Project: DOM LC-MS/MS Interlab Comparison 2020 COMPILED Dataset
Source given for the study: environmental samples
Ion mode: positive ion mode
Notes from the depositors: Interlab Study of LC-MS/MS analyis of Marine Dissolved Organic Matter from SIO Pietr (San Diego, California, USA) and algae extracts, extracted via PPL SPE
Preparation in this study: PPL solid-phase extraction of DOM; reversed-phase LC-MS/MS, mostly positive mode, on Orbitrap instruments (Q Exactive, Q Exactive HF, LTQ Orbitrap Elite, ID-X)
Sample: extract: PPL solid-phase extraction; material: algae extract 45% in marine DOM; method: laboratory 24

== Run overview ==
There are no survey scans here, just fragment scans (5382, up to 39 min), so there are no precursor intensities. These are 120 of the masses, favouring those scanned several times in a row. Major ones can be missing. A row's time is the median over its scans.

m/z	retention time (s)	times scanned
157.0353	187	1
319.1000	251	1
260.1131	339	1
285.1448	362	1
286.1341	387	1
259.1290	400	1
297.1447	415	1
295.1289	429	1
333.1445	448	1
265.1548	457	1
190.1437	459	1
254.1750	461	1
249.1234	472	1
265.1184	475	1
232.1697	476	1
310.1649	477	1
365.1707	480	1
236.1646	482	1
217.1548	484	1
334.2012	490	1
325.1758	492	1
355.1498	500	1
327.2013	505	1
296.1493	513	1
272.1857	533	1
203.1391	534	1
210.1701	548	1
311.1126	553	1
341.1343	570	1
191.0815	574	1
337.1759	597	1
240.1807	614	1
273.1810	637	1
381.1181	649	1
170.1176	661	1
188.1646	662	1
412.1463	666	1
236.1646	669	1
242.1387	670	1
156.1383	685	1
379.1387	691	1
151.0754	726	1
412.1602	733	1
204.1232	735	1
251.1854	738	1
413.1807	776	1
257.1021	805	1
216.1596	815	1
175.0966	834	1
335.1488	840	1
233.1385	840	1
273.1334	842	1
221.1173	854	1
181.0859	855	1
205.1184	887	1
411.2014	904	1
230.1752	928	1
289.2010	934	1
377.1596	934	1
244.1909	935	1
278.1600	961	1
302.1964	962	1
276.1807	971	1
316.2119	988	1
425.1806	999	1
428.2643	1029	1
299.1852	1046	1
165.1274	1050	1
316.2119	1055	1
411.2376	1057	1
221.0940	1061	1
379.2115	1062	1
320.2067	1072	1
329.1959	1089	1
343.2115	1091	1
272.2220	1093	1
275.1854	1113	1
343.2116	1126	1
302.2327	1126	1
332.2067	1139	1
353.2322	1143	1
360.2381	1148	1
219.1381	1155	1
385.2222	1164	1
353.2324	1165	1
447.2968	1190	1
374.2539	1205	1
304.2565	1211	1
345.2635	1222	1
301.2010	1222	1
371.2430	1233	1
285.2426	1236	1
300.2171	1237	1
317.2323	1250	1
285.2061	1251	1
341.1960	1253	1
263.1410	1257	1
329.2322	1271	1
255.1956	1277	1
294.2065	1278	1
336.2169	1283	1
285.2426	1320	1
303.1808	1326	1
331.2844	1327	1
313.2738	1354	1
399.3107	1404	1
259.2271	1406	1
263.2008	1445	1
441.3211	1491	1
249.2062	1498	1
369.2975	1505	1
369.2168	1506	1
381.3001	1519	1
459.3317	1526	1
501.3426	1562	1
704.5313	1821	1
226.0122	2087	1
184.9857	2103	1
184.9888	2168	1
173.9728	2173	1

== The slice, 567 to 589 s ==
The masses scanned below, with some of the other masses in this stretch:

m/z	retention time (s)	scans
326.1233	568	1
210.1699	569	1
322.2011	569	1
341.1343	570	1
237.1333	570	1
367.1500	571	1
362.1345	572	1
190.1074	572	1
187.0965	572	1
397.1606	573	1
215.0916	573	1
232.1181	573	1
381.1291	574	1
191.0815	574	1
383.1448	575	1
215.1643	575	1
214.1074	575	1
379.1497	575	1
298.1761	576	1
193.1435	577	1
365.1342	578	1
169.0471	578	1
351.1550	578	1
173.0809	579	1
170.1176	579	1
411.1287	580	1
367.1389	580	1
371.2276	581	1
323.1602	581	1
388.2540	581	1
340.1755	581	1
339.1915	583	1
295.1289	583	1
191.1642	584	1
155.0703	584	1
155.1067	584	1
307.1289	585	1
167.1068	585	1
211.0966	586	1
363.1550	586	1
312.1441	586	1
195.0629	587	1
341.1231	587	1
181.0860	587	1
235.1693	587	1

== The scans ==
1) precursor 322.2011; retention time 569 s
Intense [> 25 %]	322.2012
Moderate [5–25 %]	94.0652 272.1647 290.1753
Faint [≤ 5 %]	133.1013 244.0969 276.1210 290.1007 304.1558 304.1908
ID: Tentative composition C18H28NO4+. (p = 0.84).
Peak assignments: 94.0652: C6H8N+ | 133.1013: C10H13+ | 272.1647: C17H22NO2+ | 290.1753: C17H24NO3+ loss of CH4O | 304.1908: C18H26NO3+ loss of H2O | 322.2012: precursor

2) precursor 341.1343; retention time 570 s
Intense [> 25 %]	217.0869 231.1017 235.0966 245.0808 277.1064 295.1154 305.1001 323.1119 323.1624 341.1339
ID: Tentative composition C15H21N2O7+. This ion alone may not settle the call. (p = 0.81).
Peak assignments: 217.0869: C13H13O3+ | 231.1017: C14H15O3+ | 235.0966: C13H15O4+ | 245.0808: C14H13O4+ | 341.1339: precursor

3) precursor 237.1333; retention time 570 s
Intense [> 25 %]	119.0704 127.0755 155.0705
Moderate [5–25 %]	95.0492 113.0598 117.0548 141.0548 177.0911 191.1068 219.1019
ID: Ion C10H21O6+, likely [M+H]+ of C10H20O6; structure open. (p = 0.93).
Peak assignments: 95.0492: C6H7O+ | 113.0598: C6H9O2+ | 117.0548: C5H9O3+ | 119.0704: C5H11O3+ | 127.0755: C7H11O2+ | 141.0548: C7H9O3+ | 155.0705: C8H11O3+

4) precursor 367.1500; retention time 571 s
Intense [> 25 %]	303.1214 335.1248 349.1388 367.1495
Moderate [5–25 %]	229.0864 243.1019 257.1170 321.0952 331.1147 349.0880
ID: Tentative composition C17H23N2O7+. This ion alone may not settle the call. (p = 0.55).
Peak assignments: 229.0864: C14H13O3+ | 243.1019: C15H15O3+ | 257.1170: C16H17O3+ | 335.1248: C16H19N2O6+ loss of CH4O | 349.1388: C17H21N2O6+ loss of H2O | 367.1495: precursor

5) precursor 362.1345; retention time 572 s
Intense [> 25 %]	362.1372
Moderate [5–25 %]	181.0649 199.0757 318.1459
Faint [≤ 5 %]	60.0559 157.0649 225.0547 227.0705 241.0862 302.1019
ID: Losses from the precursor: CO2 to 318.1459. Candidate ion formulas, none certain: C17H20N3O6+, score 0.49.

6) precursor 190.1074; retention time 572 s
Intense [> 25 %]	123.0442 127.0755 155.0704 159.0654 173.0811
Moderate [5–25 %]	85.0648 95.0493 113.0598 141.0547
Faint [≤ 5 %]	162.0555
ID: Ion C8H16NO4+, likely [M+NH4]+ of C8H12O4; structure open. (p = 0.97).
Candidates for C8H12O4 [M+NH4]+, with the chance of each: methyl 5,5-dimethyl-2-oxooxolane-3-carboxylate, COC(=O)C1CC(C)(C)OC1=O (0.13) | methyl (2R,3R)-2,3-dimethyl-5-oxooxolane-2-carboxylate, COC(=O)C1(C)OC(=O)CC1C (0.03) | not listed (0.84)
Peak assignments: 85.0648: C5H9O+ | 95.0493: C6H7O+ | 113.0598: C6H9O2+ loss of C2H7NO2 | 123.0442: C7H7O2+ | 127.0755: C7H11O2+ loss of CH5NO2 | 141.0547: C7H9O3+ | 155.0704: C8H11O3+ loss of H2O + NH3 | 159.0654: C7H11O4+ loss of CH5N | 173.0811: C8H13O4+ loss of NH3

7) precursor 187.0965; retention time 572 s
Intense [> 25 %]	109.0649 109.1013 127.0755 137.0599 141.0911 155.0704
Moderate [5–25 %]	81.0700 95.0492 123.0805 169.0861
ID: Composition C9H15O4+; not identified further. (p = 1.00).
Peak assignments: 81.0700: C6H9+ | 95.0492: C6H7O+ loss of C3H8O3 | 109.0649: C7H9O+ loss of C2H6O3 | 109.1013: C8H13+ loss of CH2O4 | 123.0805: C8H11O+ loss of CH2O2 + H2O | 127.0755: C7H11O2+ loss of C2H4O2 | 137.0599: C8H9O2+ | 141.0911: C8H13O2+ loss of CH2O2 | 155.0704: C8H11O3+ loss of CH4O | 169.0861: C9H13O3+ loss of H2O

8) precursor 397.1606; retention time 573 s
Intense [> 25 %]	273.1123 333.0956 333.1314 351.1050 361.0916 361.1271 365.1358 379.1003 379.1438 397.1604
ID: Reads as calcium adduct ion (CaC12H32NO9Na+). (p = 0.69)

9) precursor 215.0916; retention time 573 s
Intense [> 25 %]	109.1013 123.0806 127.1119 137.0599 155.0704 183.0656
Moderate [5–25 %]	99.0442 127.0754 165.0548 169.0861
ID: Composition C10H15O5+; not identified further. (p = 1.00).
Peak assignments: 99.0442: C5H7O2+ | 109.1013: C8H13+ | 123.0806: C8H11O+ loss of C2H4O4 | 127.0754: C7H11O2+ loss of C3H4O3 | 127.1119: C8H15O+ loss of C2O4 | 137.0599: C8H9O2+ loss of C2H6O3 | 155.0704: C8H11O3+ loss of C2H4O2 | 165.0548: C9H9O3+ | 169.0861: C9H13O3+ loss of CH2O2 | 183.0656: C9H11O4+ loss of CH4O

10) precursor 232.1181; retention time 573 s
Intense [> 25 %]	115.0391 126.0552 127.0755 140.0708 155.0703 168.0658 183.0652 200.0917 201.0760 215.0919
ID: Composition C10H18NO5+; not identified further. (p = 0.99).
Peak assignments: 115.0391: C5H7O3+ | 126.0552: C6H8NO2+ | 127.0755: C7H11O2+ | 140.0708: C7H10NO2+ loss of C3H8O3 | 155.0703: C8H11O3+ loss of C2H7NO2 | 168.0658: C8H10NO3+ | 183.0652: C9H11O4+ | 200.0917: C9H14NO4+ loss of CH4O | 201.0760: C9H13O5+ loss of CH5N | 215.0919: C10H15O5+ loss of NH3

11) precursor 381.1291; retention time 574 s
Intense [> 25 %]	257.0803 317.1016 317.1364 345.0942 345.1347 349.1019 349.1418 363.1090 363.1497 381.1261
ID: Tentative composition C17H21N2O8+. This spectrum alone may not be enough to confirm it. (p = 0.58).
Peak assignments: 257.0803: C15H13O4+ | 381.1261: precursor

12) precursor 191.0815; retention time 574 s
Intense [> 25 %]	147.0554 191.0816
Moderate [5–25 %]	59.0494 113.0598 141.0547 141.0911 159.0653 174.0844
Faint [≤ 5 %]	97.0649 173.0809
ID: Ion C10H11N2O2+, likely [M+H]+ of C10H10N2O2; structure open. (p = 0.75).
Candidates for C10H10N2O2 [M+H]+, with the chance of each: 3-(2-Hydroxyethyl)quinazolin-4(3H)-one, O=c1c2ccccc2ncn1CCO (0.35) | not listed (0.65)
Peak assignments: 59.0494: C3H7O+ | 97.0649: C6H9O+ loss of C4H2N2O | 113.0598: C6H9O2+ loss of C4H2N2 | 147.0554: C8H7N2O+ loss of C2H4O | 191.0816: precursor

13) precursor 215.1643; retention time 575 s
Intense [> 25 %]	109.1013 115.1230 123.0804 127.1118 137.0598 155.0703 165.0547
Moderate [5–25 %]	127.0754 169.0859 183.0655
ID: Ion C12H23O3+, likely [M+H]+ of C12H22O3; structure open.

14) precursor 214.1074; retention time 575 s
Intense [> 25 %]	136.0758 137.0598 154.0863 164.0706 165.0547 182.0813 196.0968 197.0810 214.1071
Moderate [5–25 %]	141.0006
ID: Composition C10H16NO4+; not identified further. (p = 1.00).
Peak assignments: 136.0758: C8H10NO+ loss of C2H6O3 | 137.0598: C8H9O2+ loss of C2H7NO2 | 154.0863: C8H12NO2+ loss of C2H4O2 | 164.0706: C9H10NO2+ | 165.0547: C9H9O3+ | 182.0813: C9H12NO3+ loss of CH4O | 196.0968: C10H14NO3+ loss of H2O | 197.0810: C10H13O4+ loss of NH3 | 214.1071: precursor

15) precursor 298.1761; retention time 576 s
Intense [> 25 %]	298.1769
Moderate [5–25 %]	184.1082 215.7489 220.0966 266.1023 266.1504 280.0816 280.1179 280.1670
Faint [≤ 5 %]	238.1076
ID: Losses from the precursor: CH4O to 266.1504.

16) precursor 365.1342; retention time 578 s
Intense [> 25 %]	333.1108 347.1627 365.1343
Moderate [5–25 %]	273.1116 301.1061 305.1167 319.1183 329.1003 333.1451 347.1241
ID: Losses from the precursor: H2O to 347.1241.

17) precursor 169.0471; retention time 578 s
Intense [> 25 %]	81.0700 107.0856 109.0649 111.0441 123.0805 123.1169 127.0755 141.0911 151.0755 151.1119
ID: Tentative composition C6H10NaO4+. Some main peaks are unassigned, so the spectrum may be mixed.

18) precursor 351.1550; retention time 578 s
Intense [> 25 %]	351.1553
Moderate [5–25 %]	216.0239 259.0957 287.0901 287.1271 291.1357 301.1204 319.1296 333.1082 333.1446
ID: Tentative composition C17H23N2O6+. This scan alone may not settle the call. (p = 0.74).
Peak assignments: 319.1296: C16H19N2O5+ loss of CH4O | 333.1446: C17H21N2O5+ loss of H2O | 351.1553: precursor

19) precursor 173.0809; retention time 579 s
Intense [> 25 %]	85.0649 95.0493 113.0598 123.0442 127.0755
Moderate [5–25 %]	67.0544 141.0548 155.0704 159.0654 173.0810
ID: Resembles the [M+H]+ spectrum of 3-hydroxy-4-methoxy-2,3-dihydropyran-6-one (COC1=CC(=O)OCC1O, m/z 145.0495); the precursor differs by +C2H4. That gives C8H12O4 ([M+H]+). The link is tentative.
Peak assignments: 85.0649: C5H9O+ loss of C3H4O3 | 95.0493: C6H7O+ loss of C2H6O3 | 113.0598: C6H9O2+ loss of C2H4O2 | 123.0442: C7H7O2+ | 127.0755: C7H11O2+ loss of CH2O2 | 141.0548: C7H9O3+ loss of CH4O | 155.0704: C8H11O3+ loss of H2O | 173.0810: precursor

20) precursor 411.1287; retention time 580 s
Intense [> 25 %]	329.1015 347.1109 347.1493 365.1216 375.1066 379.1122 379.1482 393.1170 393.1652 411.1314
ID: Composition C19H23O10+; not identified further. (p = 0.91).
Peak assignments: 329.1015: C18H17O6+ | 411.1314: precursor

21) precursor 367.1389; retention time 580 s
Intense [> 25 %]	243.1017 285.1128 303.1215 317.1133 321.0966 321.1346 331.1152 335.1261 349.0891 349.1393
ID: Ion C18H23O8+, likely [M+H]+ of C18H22O8; structure open. (p = 0.94).
Candidates for C18H22O8 [M+H]+, with the chance of each: CC(O)C1OC(=O)CC2=C1C(O)C1OC(=O)C3(C)C(O)C4OC4C2(C)C13 (0.06) | CC(O)c1oc(=O)cc2c1CC1OC(=O)C3(C)C(O)C(O)C(O)C2(C)C13 (in silico) (0.05) | not listed (0.89)
Peak assignments: 243.1017: C15H15O3+ | 285.1128: C17H17O4+ | 321.0966: C16H17O7+ loss of C2H6O | 321.1346: C17H21O6+ loss of CH2O2

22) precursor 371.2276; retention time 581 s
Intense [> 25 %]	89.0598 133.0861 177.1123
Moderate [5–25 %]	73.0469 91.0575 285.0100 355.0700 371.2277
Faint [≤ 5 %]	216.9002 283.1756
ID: [M+H]+ of C16H34O9, probably Octaethylene glycol, OCCOCCOCCOCCOCCOCCOCCOCCO. (p = 0.88).
Candidates for C16H34O9 [M+H]+, with the chance of each: Octaethylene glycol, OCCOCCOCCOCCOCCOCCOCCOCCO (0.88) | not listed (0.12)
Peak assignments: 89.0598: C4H9O2+ | 133.0861: C6H13O3+ | 177.1123: C8H17O4+ | 371.2277: precursor

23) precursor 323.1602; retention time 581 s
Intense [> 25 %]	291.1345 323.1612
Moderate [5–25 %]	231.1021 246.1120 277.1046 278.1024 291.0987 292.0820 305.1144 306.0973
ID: Composition C16H23N2O5+; not identified further. (p = 0.99).
Peak assignments: 231.1021: C14H15O3+ loss of C2H8N2O2 | 246.1120: C14H16NO3+ loss of C2H7NO2 | 278.1024: C14H16NO5+ loss of C2H7N | 291.1345: C15H19N2O4+ loss of CH4O | 323.1612: precursor

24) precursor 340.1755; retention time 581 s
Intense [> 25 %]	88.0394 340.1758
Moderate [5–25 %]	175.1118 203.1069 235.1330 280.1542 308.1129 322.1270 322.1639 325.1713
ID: Ion C17H26NO6+, likely [M+H]+ of C17H25NO6; structure open. (p = 0.84).
Peak assignments: 88.0394: C3H6NO2+ | 175.1118: C12H15O+ | 203.1069: C13H15O2+ | 235.1330: C14H19O3+ | 280.1542: C15H22NO4+ loss of C2H4O2 | 340.1758: precursor

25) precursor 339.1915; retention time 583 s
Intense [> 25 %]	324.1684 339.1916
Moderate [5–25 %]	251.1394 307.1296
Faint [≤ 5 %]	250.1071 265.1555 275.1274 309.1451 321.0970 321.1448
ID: Candidate ion formulas, none certain: C17H27N2O5+, score 0.22.

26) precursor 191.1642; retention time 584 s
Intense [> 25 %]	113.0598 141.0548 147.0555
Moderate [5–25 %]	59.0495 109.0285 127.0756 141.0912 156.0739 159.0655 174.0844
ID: Composition C10H23O3+; not identified further. This scan alone may not settle the call.

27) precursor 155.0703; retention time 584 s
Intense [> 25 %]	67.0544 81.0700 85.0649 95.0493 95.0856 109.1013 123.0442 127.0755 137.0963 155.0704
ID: Composition C8H11O3+; not identified further. (p = 1.00).
Peak assignments: 67.0544: C5H7+ loss of C3H4O3 | 81.0700: C6H9+ loss of C2H2O3 | 85.0649: C5H9O+ loss of C3H2O2 | 95.0493: C6H7O+ loss of C2H4O2 | 123.0442: C7H7O2+ loss of CH4O | 127.0755: C7H11O2+ loss of CO | 155.0704: precursor

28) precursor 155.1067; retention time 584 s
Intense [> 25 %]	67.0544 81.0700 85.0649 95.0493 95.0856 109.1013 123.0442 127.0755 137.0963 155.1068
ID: Ion C9H15O2+, likely [M+H]+ of C9H14O2; structure open. (p = 0.87).
Peak assignments: 67.0544: C5H7+ loss of C4H8O2 | 81.0700: C6H9+ loss of C3H6O2 | 85.0649: C5H9O+ loss of C4H6O | 95.0493: C6H7O+ loss of C3H8O | 95.0856: C7H11+ loss of C2H4O2 | 109.1013: C8H13+ loss of CH2O2 | 127.0755: C7H11O2+ loss of C2H4 | 137.0963: C9H13O+ loss of H2O | 155.1068: precursor

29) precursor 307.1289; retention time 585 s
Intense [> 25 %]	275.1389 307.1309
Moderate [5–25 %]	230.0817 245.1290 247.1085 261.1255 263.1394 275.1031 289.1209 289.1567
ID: Composition C15H19N2O5+; not identified further. (p = 0.99).
Peak assignments: 230.0817: C13H12NO3+ loss of C2H7NO2 | 245.1290: C14H17N2O2+ loss of CH2O3 | 247.1085: C13H15N2O3+ loss of C2H4O2 | 263.1394: C14H19N2O3+ loss of CO2 | 275.1031: C14H15N2O4+ loss of CH4O | 307.1309: precursor

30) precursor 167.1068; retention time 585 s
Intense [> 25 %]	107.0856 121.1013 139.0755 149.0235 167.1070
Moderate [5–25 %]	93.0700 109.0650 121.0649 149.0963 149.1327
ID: Ion C10H15O2+, likely [M+H]+ of C10H14O2; structure open. (p = 0.78).
Peak assignments: 93.0700: C7H9+ loss of C3H6O2 | 107.0856: C8H11+ loss of C2H4O2 | 109.0650: C7H9O+ loss of C3H6O | 121.0649: C8H9O+ loss of C2H6O | 121.1013: C9H13+ loss of CH2O2 | 139.0755: C8H11O2+ loss of C2H4 | 149.0963: C10H13O+ loss of H2O | 167.1070: precursor

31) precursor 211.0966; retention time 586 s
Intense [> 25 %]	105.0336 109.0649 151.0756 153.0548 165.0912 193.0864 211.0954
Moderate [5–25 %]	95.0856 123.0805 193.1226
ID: Ion C11H15O4+, likely [M+H]+ of C11H14O4; structure open. (p = 0.92).
Peak assignments: 95.0856: C7H11+ | 105.0336: C7H5O+ | 109.0649: C7H9O+ | 123.0805: C8H11O+ loss of C3H4O3 | 151.0756: C9H11O2+ loss of C2H4O2 | 153.0548: C8H9O3+ loss of C3H6O | 165.0912: C10H13O2+ loss of CH2O2 | 193.0864: C11H13O3+ loss of H2O | 211.0954: precursor

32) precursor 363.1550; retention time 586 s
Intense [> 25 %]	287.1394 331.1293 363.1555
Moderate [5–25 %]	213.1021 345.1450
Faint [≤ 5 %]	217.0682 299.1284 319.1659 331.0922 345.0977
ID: Ion C18H23N2O6+, likely [M+H]+ of C18H22N2O6; structure open. (p = 0.88).
Peak assignments: 213.1021: C13H13N2O+ | 287.1394: C16H19N2O3+ loss of C2H4O3 | 331.1293: C17H19N2O5+ loss of CH4O | 345.1450: C18H21N2O5+ loss of H2O | 363.1555: precursor

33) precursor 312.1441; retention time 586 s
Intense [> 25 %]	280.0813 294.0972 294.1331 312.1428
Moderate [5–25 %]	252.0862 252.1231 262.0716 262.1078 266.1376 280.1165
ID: Ion C15H22NO6+, likely [M+H]+ of C15H21NO6; structure open. (p = 0.83).
Candidates for C15H21NO6 [M+H]+, with the chance of each: Domoic acid, CC(=CC=CC(C)C(=O)O)C1CNC(C(=O)O)C1CC(=O)O (0.20) | not listed (0.80)
Peak assignments: 252.0862: C12H14NO5+ loss of C3H8O | 252.1231: C13H18NO4+ loss of C2H4O2 | 262.1078: C14H16NO4+ | 294.1331: C15H20NO5+ loss of H2O | 312.1428: precursor

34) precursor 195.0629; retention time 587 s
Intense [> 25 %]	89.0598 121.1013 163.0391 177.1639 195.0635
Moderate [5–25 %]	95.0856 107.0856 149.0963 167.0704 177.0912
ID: Composition C8H12NaO4+; not identified further. This ion alone may not settle the call.

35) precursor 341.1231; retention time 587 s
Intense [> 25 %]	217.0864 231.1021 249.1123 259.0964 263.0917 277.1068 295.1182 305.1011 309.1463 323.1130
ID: Ion C16H21O8+, likely [M+H]+ of C16H20O8; structure open. (p = 0.88).
Peak assignments: 217.0864: C13H13O3+ | 231.1021: C14H15O3+ | 249.1123: C14H17O4+ loss of C2H4O4 | 259.0964: C15H15O4+ | 263.0917: C14H15O5+ loss of C2H6O3 | 277.1068: C15H17O5+ loss of CH2O2 + H2O | 295.1182: C15H19O6+ loss of CH2O2 | 323.1130: C16H19O7+ loss of H2O

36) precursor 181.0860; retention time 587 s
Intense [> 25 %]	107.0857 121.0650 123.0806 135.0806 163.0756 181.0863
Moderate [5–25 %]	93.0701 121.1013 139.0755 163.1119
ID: Composition C10H13O3+; not identified further. (p = 1.00).
Peak assignments: 93.0701: C7H9+ loss of C3H4O3 | 107.0857: C8H11+ loss of C2H2O3 | 121.0650: C8H9O+ loss of C2H4O2 | 123.0806: C8H11O+ loss of C2H2O2 | 135.0806: C9H11O+ loss of CH2O2 | 139.0755: C8H11O2+ loss of C2H2O | 163.0756: C10H11O2+ loss of H2O | 181.0863: precursor

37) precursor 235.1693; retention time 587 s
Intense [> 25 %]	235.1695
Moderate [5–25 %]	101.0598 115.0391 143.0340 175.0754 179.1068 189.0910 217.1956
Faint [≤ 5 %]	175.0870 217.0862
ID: Composition C15H23O2+; not identified further. (p = 0.97).
Peak assignments: 101.0598: C5H9O2+ | 179.1068: C11H15O2+ loss of C4H8 | 235.1695: precursor

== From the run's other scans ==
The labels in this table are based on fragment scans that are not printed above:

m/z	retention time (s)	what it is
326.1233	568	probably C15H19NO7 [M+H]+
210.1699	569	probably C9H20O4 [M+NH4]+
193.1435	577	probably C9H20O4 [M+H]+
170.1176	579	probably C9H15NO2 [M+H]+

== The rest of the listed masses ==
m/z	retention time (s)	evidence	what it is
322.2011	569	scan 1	tentatively C18H28NO4+
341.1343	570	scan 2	tentatively C15H21N2O7+
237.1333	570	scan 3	probably C10H20O6 [M+H]+
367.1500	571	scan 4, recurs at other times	tentatively C17H23N2O7+ (perhaps background, or a peak's tail)
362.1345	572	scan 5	not assigned
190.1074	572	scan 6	probably C8H12O4 [M+NH4]+
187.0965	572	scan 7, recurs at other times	C9H15O4+ (perhaps background, or a peak's tail)
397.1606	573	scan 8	probably a calcium adduct ion
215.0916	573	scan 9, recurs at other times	C10H15O5+ (perhaps background, or a peak's tail)
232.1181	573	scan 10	C10H18NO5+
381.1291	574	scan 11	tentatively C17H21N2O8+
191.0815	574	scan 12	probably C10H10N2O2 [M+H]+
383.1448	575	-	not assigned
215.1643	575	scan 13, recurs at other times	probably C12H22O3 [M+H]+ (perhaps background, or a peak's tail)
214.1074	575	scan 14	C10H16NO4+
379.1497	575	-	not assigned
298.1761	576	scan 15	not assigned
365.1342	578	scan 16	not assigned
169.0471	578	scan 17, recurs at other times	tentatively C6H10NaO4+ (the spectrum may be mixed) (perhaps background, or a peak's tail)
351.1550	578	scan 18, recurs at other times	tentatively C17H23N2O6+ (perhaps background, or a peak's tail)
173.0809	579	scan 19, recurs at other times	probably C8H12O4 [M+H]+ (perhaps background, or a peak's tail)
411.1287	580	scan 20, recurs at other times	C19H23O10+ (perhaps background, or a peak's tail)
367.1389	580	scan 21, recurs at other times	probably C18H22O8 [M+H]+ (perhaps background, or a peak's tail)
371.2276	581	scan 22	likely Octaethylene glycol, C16H34O9 [M+H]+, usually a lab contaminant
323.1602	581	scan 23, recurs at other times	C16H23N2O5+ (perhaps background, or a peak's tail)
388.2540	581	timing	probably [M+NH4]+ of the molecule that gives 371.2276 (likely Octaethylene glycol), usually a lab contaminant
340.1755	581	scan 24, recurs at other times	probably C17H25NO6 [M+H]+ (perhaps background, or a peak's tail)
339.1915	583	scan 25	not assigned
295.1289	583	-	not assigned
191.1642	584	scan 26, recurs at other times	probably C10H23O3+ (perhaps background, or a peak's tail)
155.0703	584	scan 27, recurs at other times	C8H11O3+ (perhaps background, or a peak's tail)
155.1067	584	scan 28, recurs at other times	probably C9H14O2 [M+H]+ (perhaps background, or a peak's tail)
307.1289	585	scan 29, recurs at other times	C15H19N2O5+ (perhaps background, or a peak's tail)
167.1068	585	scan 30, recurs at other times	probably C10H14O2 [M+H]+ (perhaps background, or a peak's tail)
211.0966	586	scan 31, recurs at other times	probably C11H14O4 [M+H]+ (perhaps background, or a peak's tail)
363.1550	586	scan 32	probably C18H22N2O6 [M+H]+
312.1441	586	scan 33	probably C15H21NO6 [M+H]+
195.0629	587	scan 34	probably C8H12NaO4+
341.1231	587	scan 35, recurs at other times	probably C16H20O8 [M+H]+ (perhaps background, or a peak's tail)
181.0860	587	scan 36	C10H13O3+
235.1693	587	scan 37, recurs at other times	C15H23O2+ (perhaps background, or a peak's tail)

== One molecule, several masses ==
- At 581 s, 2 masses probably come from one molecule, likely Octaethylene glycol (C16H34O9), usually a lab contaminant: 371.2276 [M+H]+ and 388.2540 [M+NH4]+.